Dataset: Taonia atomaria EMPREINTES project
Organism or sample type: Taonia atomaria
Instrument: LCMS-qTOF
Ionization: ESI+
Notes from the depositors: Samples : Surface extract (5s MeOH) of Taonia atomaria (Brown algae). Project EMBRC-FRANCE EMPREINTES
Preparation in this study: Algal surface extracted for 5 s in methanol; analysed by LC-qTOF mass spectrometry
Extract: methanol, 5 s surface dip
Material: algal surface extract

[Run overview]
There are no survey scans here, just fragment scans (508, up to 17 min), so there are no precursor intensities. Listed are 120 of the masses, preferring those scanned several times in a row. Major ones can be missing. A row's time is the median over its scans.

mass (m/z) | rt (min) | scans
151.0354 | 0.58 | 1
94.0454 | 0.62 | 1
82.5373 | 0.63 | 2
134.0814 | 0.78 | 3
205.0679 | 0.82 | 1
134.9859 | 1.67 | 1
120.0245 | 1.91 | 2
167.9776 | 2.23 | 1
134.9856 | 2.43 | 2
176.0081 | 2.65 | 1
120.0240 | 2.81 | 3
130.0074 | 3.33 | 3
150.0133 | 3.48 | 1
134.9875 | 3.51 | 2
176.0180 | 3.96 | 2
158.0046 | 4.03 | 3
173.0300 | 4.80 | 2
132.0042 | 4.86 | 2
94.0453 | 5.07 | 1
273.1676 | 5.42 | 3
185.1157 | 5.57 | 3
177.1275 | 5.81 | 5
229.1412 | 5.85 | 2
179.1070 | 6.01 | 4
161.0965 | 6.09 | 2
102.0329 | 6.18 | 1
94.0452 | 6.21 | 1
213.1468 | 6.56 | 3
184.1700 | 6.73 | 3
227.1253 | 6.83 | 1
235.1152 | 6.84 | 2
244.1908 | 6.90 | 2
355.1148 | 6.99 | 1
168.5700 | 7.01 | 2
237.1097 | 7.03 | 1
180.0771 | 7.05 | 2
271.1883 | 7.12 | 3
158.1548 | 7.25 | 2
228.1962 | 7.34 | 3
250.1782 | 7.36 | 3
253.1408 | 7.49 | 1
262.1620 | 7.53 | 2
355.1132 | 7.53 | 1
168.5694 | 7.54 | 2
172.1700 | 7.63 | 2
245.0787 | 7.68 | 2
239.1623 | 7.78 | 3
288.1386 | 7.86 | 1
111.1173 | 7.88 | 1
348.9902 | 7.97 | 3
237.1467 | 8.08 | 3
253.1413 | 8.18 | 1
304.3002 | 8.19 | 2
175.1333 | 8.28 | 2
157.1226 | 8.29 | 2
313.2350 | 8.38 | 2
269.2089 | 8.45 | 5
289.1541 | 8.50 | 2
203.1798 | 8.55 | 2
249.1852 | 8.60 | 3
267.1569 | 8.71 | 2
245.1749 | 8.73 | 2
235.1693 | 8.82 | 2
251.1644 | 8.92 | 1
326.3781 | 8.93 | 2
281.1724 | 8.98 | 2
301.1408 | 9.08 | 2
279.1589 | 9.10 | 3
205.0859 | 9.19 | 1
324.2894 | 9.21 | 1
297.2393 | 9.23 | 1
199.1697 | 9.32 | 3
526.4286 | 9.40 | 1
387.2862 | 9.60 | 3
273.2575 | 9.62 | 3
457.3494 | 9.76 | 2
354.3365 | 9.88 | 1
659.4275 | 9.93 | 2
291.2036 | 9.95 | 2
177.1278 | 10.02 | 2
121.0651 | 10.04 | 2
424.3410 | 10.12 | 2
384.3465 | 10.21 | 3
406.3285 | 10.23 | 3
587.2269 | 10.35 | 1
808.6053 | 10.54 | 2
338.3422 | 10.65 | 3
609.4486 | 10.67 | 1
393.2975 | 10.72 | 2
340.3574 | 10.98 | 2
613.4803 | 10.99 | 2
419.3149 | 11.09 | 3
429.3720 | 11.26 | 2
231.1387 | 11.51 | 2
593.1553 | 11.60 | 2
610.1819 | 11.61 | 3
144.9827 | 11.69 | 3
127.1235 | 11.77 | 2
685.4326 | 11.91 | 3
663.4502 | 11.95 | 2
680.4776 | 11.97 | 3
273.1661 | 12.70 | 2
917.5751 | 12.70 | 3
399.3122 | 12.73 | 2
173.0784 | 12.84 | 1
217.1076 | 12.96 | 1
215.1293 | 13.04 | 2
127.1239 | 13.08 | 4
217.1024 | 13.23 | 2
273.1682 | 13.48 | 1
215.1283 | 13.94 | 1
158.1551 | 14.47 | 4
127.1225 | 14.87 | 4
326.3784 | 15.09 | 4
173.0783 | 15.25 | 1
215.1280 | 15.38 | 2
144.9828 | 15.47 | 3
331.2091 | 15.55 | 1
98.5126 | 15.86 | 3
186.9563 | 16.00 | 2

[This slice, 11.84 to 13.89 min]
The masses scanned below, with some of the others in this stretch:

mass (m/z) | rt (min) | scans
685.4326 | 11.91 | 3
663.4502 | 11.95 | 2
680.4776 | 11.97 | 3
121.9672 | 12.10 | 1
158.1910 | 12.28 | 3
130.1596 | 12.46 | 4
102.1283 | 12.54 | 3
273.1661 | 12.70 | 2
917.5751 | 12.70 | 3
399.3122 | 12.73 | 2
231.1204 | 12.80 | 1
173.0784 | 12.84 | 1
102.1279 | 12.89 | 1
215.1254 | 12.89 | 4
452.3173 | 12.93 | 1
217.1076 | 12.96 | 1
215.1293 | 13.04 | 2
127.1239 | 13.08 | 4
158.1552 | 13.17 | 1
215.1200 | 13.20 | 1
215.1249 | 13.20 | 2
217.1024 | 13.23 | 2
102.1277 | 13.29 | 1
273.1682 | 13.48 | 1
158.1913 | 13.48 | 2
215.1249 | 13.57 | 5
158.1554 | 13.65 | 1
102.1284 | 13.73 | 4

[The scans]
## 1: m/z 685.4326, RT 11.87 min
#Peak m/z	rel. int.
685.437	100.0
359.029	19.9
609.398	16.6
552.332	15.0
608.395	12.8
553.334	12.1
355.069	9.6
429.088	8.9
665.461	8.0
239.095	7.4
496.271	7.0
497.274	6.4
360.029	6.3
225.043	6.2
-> Ion formula probably C42H63NaO4P+. Another ion of the same compound would help confirm this.

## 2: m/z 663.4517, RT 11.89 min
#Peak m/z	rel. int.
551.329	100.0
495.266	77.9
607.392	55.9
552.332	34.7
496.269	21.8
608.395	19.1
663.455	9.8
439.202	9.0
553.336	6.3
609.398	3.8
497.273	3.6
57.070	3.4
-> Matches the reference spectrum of Tris(2,4-di-tert-butylphenyl)phosphate. Formula C42H63O4P, ion [M+H]+, structure CC(C)(C)c1ccc(OP(=O)(Oc2ccc(C(C)(C)C)cc2C(C)(C)C)Oc2ccc(C(C)(C)C)cc2C(C)(C)C)c(C(C)(C)C)c1.
Peak formulas, by exact mass:
- 439.202 C26H32O4P+
- 495.266 C30H40O4P+
- 551.329 C34H48O4P+
- 607.392 C38H56O4P+ (C4H8 lost)
- 663.455 C42H64O4P+ (precursor)

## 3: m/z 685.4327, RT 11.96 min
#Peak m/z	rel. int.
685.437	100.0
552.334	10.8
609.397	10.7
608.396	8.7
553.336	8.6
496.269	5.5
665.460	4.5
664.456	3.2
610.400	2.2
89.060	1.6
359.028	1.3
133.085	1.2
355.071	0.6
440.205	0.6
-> Elutes with scan 2, and together they fit one molecule, C42H63O4P, as [M+H]+ there and [M+Na]+ here. The ion is then C42H63NaO4P+.

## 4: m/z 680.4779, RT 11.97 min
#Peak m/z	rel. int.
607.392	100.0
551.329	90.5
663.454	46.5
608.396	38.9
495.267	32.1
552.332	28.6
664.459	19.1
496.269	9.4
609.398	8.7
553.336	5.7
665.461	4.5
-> Comes out with scan 2, and together they fit one molecule, C42H63O4P, as [M+H]+ there and [M+NH4]+ here. Likely Tris(2,4-di-tert-butylphenyl)phosphate, CC(C)(C)c1ccc(OP(=O)(Oc2ccc(C(C)(C)C)cc2C(C)(C)C)Oc2ccc(C(C)(C)C)cc2C(C)(C)C)c(C(C)(C)C)c1 (C42H63O4P, [M+NH4]+). (p = 0.80). Likely class: Organic phosphoric acids and derivatives.
Possible structures for C42H63O4P [M+NH4]+ (probability):
- Tris(2,4-di-tert-butylphenyl)phosphate, CC(C)(C)c1ccc(OP(=O)(Oc2ccc(C(C)(C)C)cc2C(C)(C)C)Oc2ccc(C(C)(C)C)cc2C(C)(C)C)c(C(C)(C)C)c1 0.80
- other 0.20
Peak formulas, by exact mass:
- 495.267 C30H40O4P+
- 551.329 C34H48O4P+
- 607.392 C38H56O4P+ (C4H11N lost)
- 663.454 C42H64O4P+ (NH3 lost)

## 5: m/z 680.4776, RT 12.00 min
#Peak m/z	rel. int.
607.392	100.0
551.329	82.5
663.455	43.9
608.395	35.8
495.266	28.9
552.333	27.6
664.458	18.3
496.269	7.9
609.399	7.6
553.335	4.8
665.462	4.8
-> Elutes with scan 2, and together they fit one molecule, C42H63O4P, as [M+H]+ there and [M+NH4]+ here. Likely Tris(2,4-di-tert-butylphenyl)phosphate, CC(C)(C)c1ccc(OP(=O)(Oc2ccc(C(C)(C)C)cc2C(C)(C)C)Oc2ccc(C(C)(C)C)cc2C(C)(C)C)c(C(C)(C)C)c1 (C42H63O4P, [M+NH4]+). (p = 0.80). Likely class: Organic phosphoric acids and derivatives.
Possible structures for C42H63O4P [M+NH4]+ (probability):
- Tris(2,4-di-tert-butylphenyl)phosphate, CC(C)(C)c1ccc(OP(=O)(Oc2ccc(C(C)(C)C)cc2C(C)(C)C)Oc2ccc(C(C)(C)C)cc2C(C)(C)C)c(C(C)(C)C)c1 0.80
- other 0.20
Peak formulas, by exact mass:
- 495.266 C30H40O4P+
- 551.329 C34H48O4P+
- 607.392 C38H56O4P+ (C4H11N lost)
- 663.455 C42H64O4P+ (NH3 lost)

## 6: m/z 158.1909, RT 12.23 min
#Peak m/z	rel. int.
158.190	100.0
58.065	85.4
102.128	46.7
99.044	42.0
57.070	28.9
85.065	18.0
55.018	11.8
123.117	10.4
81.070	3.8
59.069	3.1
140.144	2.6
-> The ion is C10H24N+. (p = 1.00). Likely class: Organonitrogen compounds.
Peak formulas, by exact mass:
- 57.070 C4H9+
- 58.065 C3H8N+
- 102.128 C6H16N+ (C4H8 lost)
- 158.190 C10H24N+ (precursor)

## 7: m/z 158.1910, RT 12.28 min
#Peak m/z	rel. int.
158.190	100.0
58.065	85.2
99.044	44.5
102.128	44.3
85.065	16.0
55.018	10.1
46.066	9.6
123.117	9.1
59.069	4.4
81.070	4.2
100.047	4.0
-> The ion is C10H24N+. (p = 1.00). Likely class: Organonitrogen compounds.
Peak formulas, by exact mass:
- 46.066 C2H8N+
- 58.065 C3H8N+
- 102.128 C6H16N+ (C4H8 lost)
- 158.190 C10H24N+ (precursor)

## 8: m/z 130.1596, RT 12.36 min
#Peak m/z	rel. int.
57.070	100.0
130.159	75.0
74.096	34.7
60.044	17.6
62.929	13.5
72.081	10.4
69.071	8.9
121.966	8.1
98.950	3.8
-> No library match. No confident formula. Low-mass fragments fit 74.096 C4H12N+, 72.081 C4H10N+, 57.070 C4H9+.

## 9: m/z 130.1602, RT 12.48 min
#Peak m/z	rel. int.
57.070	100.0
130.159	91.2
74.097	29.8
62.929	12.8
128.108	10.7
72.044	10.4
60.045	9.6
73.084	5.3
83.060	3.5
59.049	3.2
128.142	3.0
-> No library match. No confident formula. Low-mass fragments fit 74.097 C4H12N+, 57.070 C4H9+.

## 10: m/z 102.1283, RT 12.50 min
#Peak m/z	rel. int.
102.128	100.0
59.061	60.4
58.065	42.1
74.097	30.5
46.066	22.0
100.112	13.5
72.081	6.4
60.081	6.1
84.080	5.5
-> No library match. No confident formula. Mass differences fit C2H4 to 74.097, C3H6 to 60.081, C4H8 to 46.066. Low-mass fragments fit 100.112 C6H14N+, 74.097 C4H12N+, 72.081 C4H10N+, 60.081 C3H10N+, 58.065 C3H8N+, 46.066 C2H8N+.

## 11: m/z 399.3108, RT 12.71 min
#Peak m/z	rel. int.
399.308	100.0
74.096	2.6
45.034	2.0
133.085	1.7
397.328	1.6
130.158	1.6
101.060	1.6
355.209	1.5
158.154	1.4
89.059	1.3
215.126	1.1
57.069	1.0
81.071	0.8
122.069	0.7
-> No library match. No confident formula. Low-mass fragments fit 130.158 C8H20N+, 89.059 C4H9O2+, 81.071 C6H9+, 74.096 C4H12N+, 57.069 C4H9+, 45.034 C2H5O+. Possible markers: 89.059 (polyethylene glycol unit).

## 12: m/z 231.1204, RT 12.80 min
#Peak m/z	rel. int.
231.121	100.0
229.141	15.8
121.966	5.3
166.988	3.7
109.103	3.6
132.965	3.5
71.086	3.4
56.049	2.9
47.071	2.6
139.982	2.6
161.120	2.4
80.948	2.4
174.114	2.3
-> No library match. No confident formula. Low-mass fragments fit 71.086 C5H11+, 56.049 C3H6N+.

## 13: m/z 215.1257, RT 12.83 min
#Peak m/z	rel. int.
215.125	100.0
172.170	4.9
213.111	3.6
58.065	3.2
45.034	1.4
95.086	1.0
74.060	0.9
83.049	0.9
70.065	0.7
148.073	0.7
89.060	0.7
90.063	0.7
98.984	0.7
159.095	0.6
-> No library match. No confident formula. Low-mass fragments fit 89.060 C4H9O2+, 70.065 C4H8N+, 58.065 C3H8N+, 45.034 C2H5O+. Possible markers: 70.065 (proline immonium).

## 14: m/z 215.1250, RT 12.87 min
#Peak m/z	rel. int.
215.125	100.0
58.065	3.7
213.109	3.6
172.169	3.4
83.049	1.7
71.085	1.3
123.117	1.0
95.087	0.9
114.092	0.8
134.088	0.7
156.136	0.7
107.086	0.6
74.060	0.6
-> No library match. No confident formula. Low-mass fragments fit 71.085 C5H11+, 58.065 C3H8N+.

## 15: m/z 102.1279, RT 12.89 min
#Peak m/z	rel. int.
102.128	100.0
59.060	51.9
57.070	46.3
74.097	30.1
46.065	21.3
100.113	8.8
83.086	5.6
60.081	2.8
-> Ion C6H16N+, likely [M+H]+ of C6H15N; structure open. (p = 0.89). Likely class: Organonitrogen compounds. This scan alone may not settle the call.
Possible structures for C6H15N [M+H]+ (probability):
- N,N-dimethylbutylamine, CCCCN(C)C 0.07
- hexylamine, CCCCCCN 0.04
- other 0.89
Peak formulas, by exact mass:
- 46.065 C2H8N+ (C4H8 lost)
- 57.070 C4H9+ (C2H7N lost)
- 60.081 C3H10N+ (C3H6 lost)
- 74.097 C4H12N+ (C2H4 lost)
- 102.128 C6H16N+ (precursor)

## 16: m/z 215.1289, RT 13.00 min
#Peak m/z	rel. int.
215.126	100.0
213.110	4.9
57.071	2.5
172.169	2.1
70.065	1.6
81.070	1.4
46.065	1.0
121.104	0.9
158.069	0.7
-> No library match. No confident formula. Low-mass fragments fit 81.070 C6H9+, 70.065 C4H8N+, 57.071 C4H9+, 46.065 C2H8N+. Possible markers: 70.065 (proline immonium).

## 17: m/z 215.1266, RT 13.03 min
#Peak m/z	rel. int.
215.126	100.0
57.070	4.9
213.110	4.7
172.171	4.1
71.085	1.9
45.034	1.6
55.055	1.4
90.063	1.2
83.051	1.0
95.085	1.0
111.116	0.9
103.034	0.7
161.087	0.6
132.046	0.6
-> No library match. No confident formula. Low-mass fragments fit 111.116 C8H15+, 95.085 C7H11+, 71.085 C5H11+, 57.070 C4H9+, 55.055 C4H7+, 45.034 C2H5O+.

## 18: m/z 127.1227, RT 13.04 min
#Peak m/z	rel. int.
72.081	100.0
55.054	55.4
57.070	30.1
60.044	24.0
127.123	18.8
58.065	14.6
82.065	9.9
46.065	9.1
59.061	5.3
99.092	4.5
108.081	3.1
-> Ion C7H15N2+, likely [M+H]+ of C7H14N2; structure open. (p = 0.95).
Possible structures for C7H14N2 [M+H]+ (probability):
- N'-butyl-N-ethylmethanediimine, CCCCN=C=NCC 0.06
- CCN=C=NCC(C)C (in silico) 0.06
- N-butan-2-ylidene-N'-ethylmethanimidamide, CCN=CN=C(C)CC 0.03
- N'-tert-butyl-N-ethylmethanediimine, CCN=C=NC(C)(C)C 0.03
- other 0.82
Peak formulas, by exact mass:
- 46.065 C2H8N+ (C5H7N lost)
- 55.054 C4H7+ (C3H8N2 lost)
- 57.070 C4H9+ (C3H6N2 lost)
- 58.065 C3H8N+ (C4H7N lost)
- 59.061 C2H7N2+ (C5H8 lost)
- 72.081 C4H10N+ (C3H5N lost)
- 82.065 C5H8N+ (C2H7N lost)
- 99.092 C5H11N2+ (C2H4 lost)
- 127.123 C7H15N2+ (precursor)

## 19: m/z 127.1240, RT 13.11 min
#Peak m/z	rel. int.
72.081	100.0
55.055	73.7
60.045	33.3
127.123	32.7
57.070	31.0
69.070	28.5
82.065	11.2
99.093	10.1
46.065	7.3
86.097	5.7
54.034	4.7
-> Ion C7H15N2+, likely [M+H]+ of C7H14N2; structure open. (p = 0.91).
Peak formulas, by exact mass:
- 46.065 C2H8N+ (C5H7N lost)
- 54.034 C3H4N+ (C4H11N lost)
- 55.055 C4H7+ (C3H8N2 lost)
- 57.070 C4H9+ (C3H6N2 lost)
- 69.070 C5H9+ (C2H6N2 lost)
- 72.081 C4H10N+ (C3H5N lost)
- 82.065 C5H8N+ (C2H7N lost)
- 86.097 C5H12N+ (C2H3N lost)
- 99.093 C5H11N2+ (C2H4 lost)
- 127.123 C7H15N2+ (precursor)

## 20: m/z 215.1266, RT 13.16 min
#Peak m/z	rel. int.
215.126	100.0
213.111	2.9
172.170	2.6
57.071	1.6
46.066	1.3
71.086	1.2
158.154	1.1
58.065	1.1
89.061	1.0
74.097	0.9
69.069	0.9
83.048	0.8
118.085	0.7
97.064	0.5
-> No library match. No confident formula. Mass differences fit C6H10O4 to 69.069. Low-mass fragments fit 74.097 C4H12N+, 71.086 C5H11+, 69.069 C5H9+, 58.065 C3H8N+, 57.071 C4H9+, 46.066 C2H8N+.

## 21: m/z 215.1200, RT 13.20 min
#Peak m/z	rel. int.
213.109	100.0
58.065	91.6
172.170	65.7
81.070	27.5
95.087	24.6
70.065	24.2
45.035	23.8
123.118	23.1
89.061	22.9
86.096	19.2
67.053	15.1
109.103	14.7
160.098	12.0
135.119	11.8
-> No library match. No confident formula. Low-mass fragments fit 123.118 C9H15+, 95.087 C7H11+, 86.096 C5H12N+, 81.070 C6H9+, 70.065 C4H8N+, 58.065 C3H8N+, 45.035 C2H5O+. Possible markers: 86.096 (leucine or isoleucine immonium), 70.065 (proline immonium).

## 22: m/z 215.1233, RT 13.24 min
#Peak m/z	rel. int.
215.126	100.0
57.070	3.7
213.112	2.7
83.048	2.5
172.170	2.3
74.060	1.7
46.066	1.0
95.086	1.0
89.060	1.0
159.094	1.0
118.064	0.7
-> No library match. No confident formula. Low-mass fragments fit 95.086 C7H11+, 74.060 C3H8NO+, 57.070 C4H9+, 46.066 C2H8N+.

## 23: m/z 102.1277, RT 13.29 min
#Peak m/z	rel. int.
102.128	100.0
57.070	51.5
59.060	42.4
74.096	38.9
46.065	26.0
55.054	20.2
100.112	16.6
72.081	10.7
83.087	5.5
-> Ion C6H16N+, likely [M+H]+ of C6H15N; structure open. (p = 0.99). Likely class: Organonitrogen compounds.
Possible structures for C6H15N [M+H]+ (probability):
- N,N-dimethylbutylamine, CCCCN(C)C 0.07
- hexylamine, CCCCCCN 0.05
- other 0.88
Peak formulas, by exact mass:
- 46.065 C2H8N+ (C4H8 lost)
- 55.054 C4H7+
- 57.070 C4H9+ (C2H7N lost)
- 72.081 C4H10N+ (C2H6 lost)
- 74.096 C4H12N+ (C2H4 lost)
- 102.128 C6H16N+ (precursor)

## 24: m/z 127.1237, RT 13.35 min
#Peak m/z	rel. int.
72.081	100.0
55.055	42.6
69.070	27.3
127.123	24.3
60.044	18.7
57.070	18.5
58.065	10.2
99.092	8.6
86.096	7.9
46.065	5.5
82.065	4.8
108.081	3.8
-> Ion C7H15N2+, likely [M+H]+ of C7H14N2; structure open. (p = 0.86).
Peak formulas, by exact mass:
- 46.065 C2H8N+ (C5H7N lost)
- 55.055 C4H7+ (C3H8N2 lost)
- 57.070 C4H9+ (C3H6N2 lost)
- 58.065 C3H8N+ (C4H7N lost)
- 69.070 C5H9+ (C2H6N2 lost)
- 72.081 C4H10N+ (C3H5N lost)
- 82.065 C5H8N+ (C2H7N lost)
- 86.096 C5H12N+ (C2H3N lost)
- 99.092 C5H11N2+ (C2H4 lost)
- 127.123 C7H15N2+ (precursor)

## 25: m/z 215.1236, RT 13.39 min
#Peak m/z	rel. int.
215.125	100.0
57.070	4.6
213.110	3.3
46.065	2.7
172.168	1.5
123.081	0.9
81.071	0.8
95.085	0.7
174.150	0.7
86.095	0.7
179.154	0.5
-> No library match. No confident formula. Low-mass fragments fit 123.081 C8H11O+, 81.071 C6H9+, 46.065 C2H8N+.

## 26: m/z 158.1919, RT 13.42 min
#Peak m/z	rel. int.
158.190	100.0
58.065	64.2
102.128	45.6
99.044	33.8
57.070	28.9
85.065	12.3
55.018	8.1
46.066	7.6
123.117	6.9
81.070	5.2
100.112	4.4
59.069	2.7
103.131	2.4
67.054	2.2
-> Ion C10H24N+, likely [M+H]+ of C10H23N; structure open. (p = 0.85). Likely class: Organonitrogen compounds.
Possible structures (probability):
- Decylamine, CCCCCCCCCCN as [M+H]+ 0.12
- N,N-dimethyloctan-1-amine, CCCCCCCCN(C)C as [M+H]+ 0.04
- dibutyl(dimethyl)azanium, CCCC[N+](C)(C)CCCC as [M]+ 0.03
- other 0.81
Peak formulas, by exact mass:
- 46.066 C2H8N+
- 57.070 C4H9+
- 58.065 C3H8N+
- 100.112 C6H14N+ (C4H10 lost)
- 102.128 C6H16N+ (C4H8 lost)
- 158.190 C10H24N+ (precursor)

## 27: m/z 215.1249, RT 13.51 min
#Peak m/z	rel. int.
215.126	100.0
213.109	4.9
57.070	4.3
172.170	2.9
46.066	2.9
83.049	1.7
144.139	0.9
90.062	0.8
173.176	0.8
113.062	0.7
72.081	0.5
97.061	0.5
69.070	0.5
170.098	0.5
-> Ion formula probably C9H20NaO4+.

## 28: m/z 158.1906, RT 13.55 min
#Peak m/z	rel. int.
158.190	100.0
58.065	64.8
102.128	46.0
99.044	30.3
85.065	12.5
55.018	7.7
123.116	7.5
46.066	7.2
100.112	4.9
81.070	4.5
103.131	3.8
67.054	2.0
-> The ion is C10H24N+. (p = 1.00). Likely class: Organonitrogen compounds.
Peak formulas, by exact mass:
- 46.066 C2H8N+
- 58.065 C3H8N+
- 100.112 C6H14N+ (C4H10 lost)
- 102.128 C6H16N+ (C4H8 lost)
- 158.190 C10H24N+ (precursor)

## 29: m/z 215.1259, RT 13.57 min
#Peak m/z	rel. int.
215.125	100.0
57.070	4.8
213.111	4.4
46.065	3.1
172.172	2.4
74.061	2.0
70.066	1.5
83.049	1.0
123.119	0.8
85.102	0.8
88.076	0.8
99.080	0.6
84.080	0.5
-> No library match. No confident formula. Low-mass fragments fit 85.102 C6H13+, 84.080 C5H10N+, 70.066 C4H8N+, 57.070 C4H9+, 46.065 C2H8N+. Possible markers: 70.066 (proline immonium).

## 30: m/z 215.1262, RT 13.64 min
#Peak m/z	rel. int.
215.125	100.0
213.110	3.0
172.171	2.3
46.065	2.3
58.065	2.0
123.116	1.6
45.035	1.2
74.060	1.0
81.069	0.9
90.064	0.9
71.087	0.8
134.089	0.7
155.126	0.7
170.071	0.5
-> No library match. No confident formula. Mass differences fit C2H7N to 170.071. Low-mass fragments fit 71.087 C5H11+, 58.065 C3H8N+, 46.065 C2H8N+, 45.035 C2H5O+.

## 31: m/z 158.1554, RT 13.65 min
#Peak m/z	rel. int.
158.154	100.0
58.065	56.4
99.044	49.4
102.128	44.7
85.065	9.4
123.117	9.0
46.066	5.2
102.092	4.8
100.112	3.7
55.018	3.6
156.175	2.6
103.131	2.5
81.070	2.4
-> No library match. No confident formula. Low-mass fragments fit 102.128 C6H16N+, 102.092 C5H12NO+, 100.112 C6H14N+, 58.065 C3H8N+, 46.066 C2H8N+.

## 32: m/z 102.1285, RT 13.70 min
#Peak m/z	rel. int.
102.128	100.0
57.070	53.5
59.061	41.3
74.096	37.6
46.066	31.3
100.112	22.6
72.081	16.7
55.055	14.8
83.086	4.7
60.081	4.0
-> Ion C6H16N+, likely [M+H]+ of C6H15N; structure open. (p = 0.91). Likely class: Organonitrogen compounds.
Possible structures for C6H15N [M+H]+ (probability):
- N,N-dimethylbutylamine, CCCCN(C)C 0.39
- Triethylamine, CCN(CC)CC 0.24
- other 0.37
Peak formulas, by exact mass:
- 46.066 C2H8N+ (C4H8 lost)
- 55.055 C4H7+
- 57.070 C4H9+ (C2H7N lost)
- 60.081 C3H10N+ (C3H6 lost)
- 72.081 C4H10N+ (C2H6 lost)
- 74.096 C4H12N+ (C2H4 lost)
- 102.128 C6H16N+ (precursor)

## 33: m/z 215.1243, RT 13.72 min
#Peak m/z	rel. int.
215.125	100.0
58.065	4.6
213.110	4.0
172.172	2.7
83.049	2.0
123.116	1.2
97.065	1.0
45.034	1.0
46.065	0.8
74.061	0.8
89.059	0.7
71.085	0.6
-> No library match. No confident formula. Low-mass fragments fit 89.059 C4H9O2+, 71.085 C5H11+, 46.065 C2H8N+, 45.034 C2H5O+. Possible markers: 89.059 (polyethylene glycol unit).

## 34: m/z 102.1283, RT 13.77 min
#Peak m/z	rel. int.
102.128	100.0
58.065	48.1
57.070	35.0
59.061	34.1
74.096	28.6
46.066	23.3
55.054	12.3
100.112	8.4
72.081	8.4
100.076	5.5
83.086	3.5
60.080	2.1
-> Ion C6H16N+, likely [M+H]+ of C6H15N; structure open. (p = 0.90). Likely class: Organonitrogen compounds.
Possible structures for C6H15N [M+H]+ (probability):
- N,N-dimethylbutylamine, CCCCN(C)C 0.39
- Triethylamine, CCN(CC)CC 0.24
- other 0.37
Peak formulas, by exact mass:
- 46.066 C2H8N+ (C4H8 lost)
- 55.054 C4H7+
- 57.070 C4H9+ (C2H7N lost)
- 58.065 C3H8N+ (C3H8 lost)
- 60.080 C3H10N+ (C3H6 lost)
- 72.081 C4H10N+ (C2H6 lost)
- 74.096 C4H12N+ (C2H4 lost)
- 102.128 C6H16N+ (precursor)

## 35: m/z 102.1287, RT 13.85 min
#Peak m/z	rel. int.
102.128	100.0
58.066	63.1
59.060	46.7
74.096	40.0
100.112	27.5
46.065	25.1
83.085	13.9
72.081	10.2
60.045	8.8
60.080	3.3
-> Ion C6H16N+, likely [M+H]+ of C6H15N; structure open. (p = 0.90). Likely class: Organonitrogen compounds.
Possible structures for C6H15N [M+H]+ (probability):
- Triethylamine, CCN(CC)CC 0.26
- hexylamine, CCCCCCN 0.26
- other 0.48
Peak formulas, by exact mass:
- 46.065 C2H8N+ (C4H8 lost)
- 58.066 C3H8N+ (C3H8 lost)
- 60.080 C3H10N+ (C3H6 lost)
- 72.081 C4H10N+ (C2H6 lost)
- 74.096 C4H12N+ (C2H4 lost)
- 102.128 C6H16N+ (precursor)

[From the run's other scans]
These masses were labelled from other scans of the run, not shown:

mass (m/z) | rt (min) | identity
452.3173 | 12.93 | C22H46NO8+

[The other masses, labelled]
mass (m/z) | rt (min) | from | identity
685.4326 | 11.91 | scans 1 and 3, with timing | probably [M+Na]+ of the molecule that gives 663.4502 (putatively Tris(2,4-di-tert-butylphenyl)phosphate), usually a lab contaminant
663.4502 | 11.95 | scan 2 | putatively Tris(2,4-di-tert-butylphenyl)phosphate, C42H63O4P [M+H]+, usually a lab contaminant
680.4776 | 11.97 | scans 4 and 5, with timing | probably [M+NH4]+ of the molecule that gives 663.4502 (putatively Tris(2,4-di-tert-butylphenyl)phosphate), usually a lab contaminant
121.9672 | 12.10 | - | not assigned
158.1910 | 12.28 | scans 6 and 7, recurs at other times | C10H24N+ (perhaps background, or a peak's tail)
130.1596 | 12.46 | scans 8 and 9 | not assigned
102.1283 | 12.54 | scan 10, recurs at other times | not assigned (perhaps background, or a peak's tail)
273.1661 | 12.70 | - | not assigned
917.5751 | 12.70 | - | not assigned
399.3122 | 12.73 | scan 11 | not assigned
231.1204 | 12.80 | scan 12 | not assigned
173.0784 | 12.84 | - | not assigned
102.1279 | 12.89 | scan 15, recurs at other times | probably C6H15N [M+H]+ (perhaps background, or a peak's tail)
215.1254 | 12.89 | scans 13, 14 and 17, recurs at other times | not assigned (perhaps background, or a peak's tail)
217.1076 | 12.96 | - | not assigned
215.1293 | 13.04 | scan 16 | not assigned
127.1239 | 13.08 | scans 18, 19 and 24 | probably C7H14N2 [M+H]+
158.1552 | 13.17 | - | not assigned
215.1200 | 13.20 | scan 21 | not assigned
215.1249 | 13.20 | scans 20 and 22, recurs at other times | not assigned (perhaps background, or a peak's tail)
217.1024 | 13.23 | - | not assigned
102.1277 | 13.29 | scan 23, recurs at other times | probably C6H15N [M+H]+ (perhaps background, or a peak's tail)
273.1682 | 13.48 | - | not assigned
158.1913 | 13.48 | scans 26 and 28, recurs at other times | probably C10H23N [M+H]+ (perhaps background, or a peak's tail)
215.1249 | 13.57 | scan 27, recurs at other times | tentatively C9H20NaO4+ (perhaps background, or a peak's tail)
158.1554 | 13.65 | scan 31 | not assigned
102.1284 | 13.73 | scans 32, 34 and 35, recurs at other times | probably C6H15N [M+H]+ (perhaps background, or a peak's tail)

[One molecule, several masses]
- At 11.95 min, 3 masses probably come from one molecule, putatively Tris(2,4-di-tert-butylphenyl)phosphate (C42H63O4P), usually a lab contaminant: 663.4502 [M+H]+, 685.4326 [M+Na]+ and 680.4776 [M+NH4]+.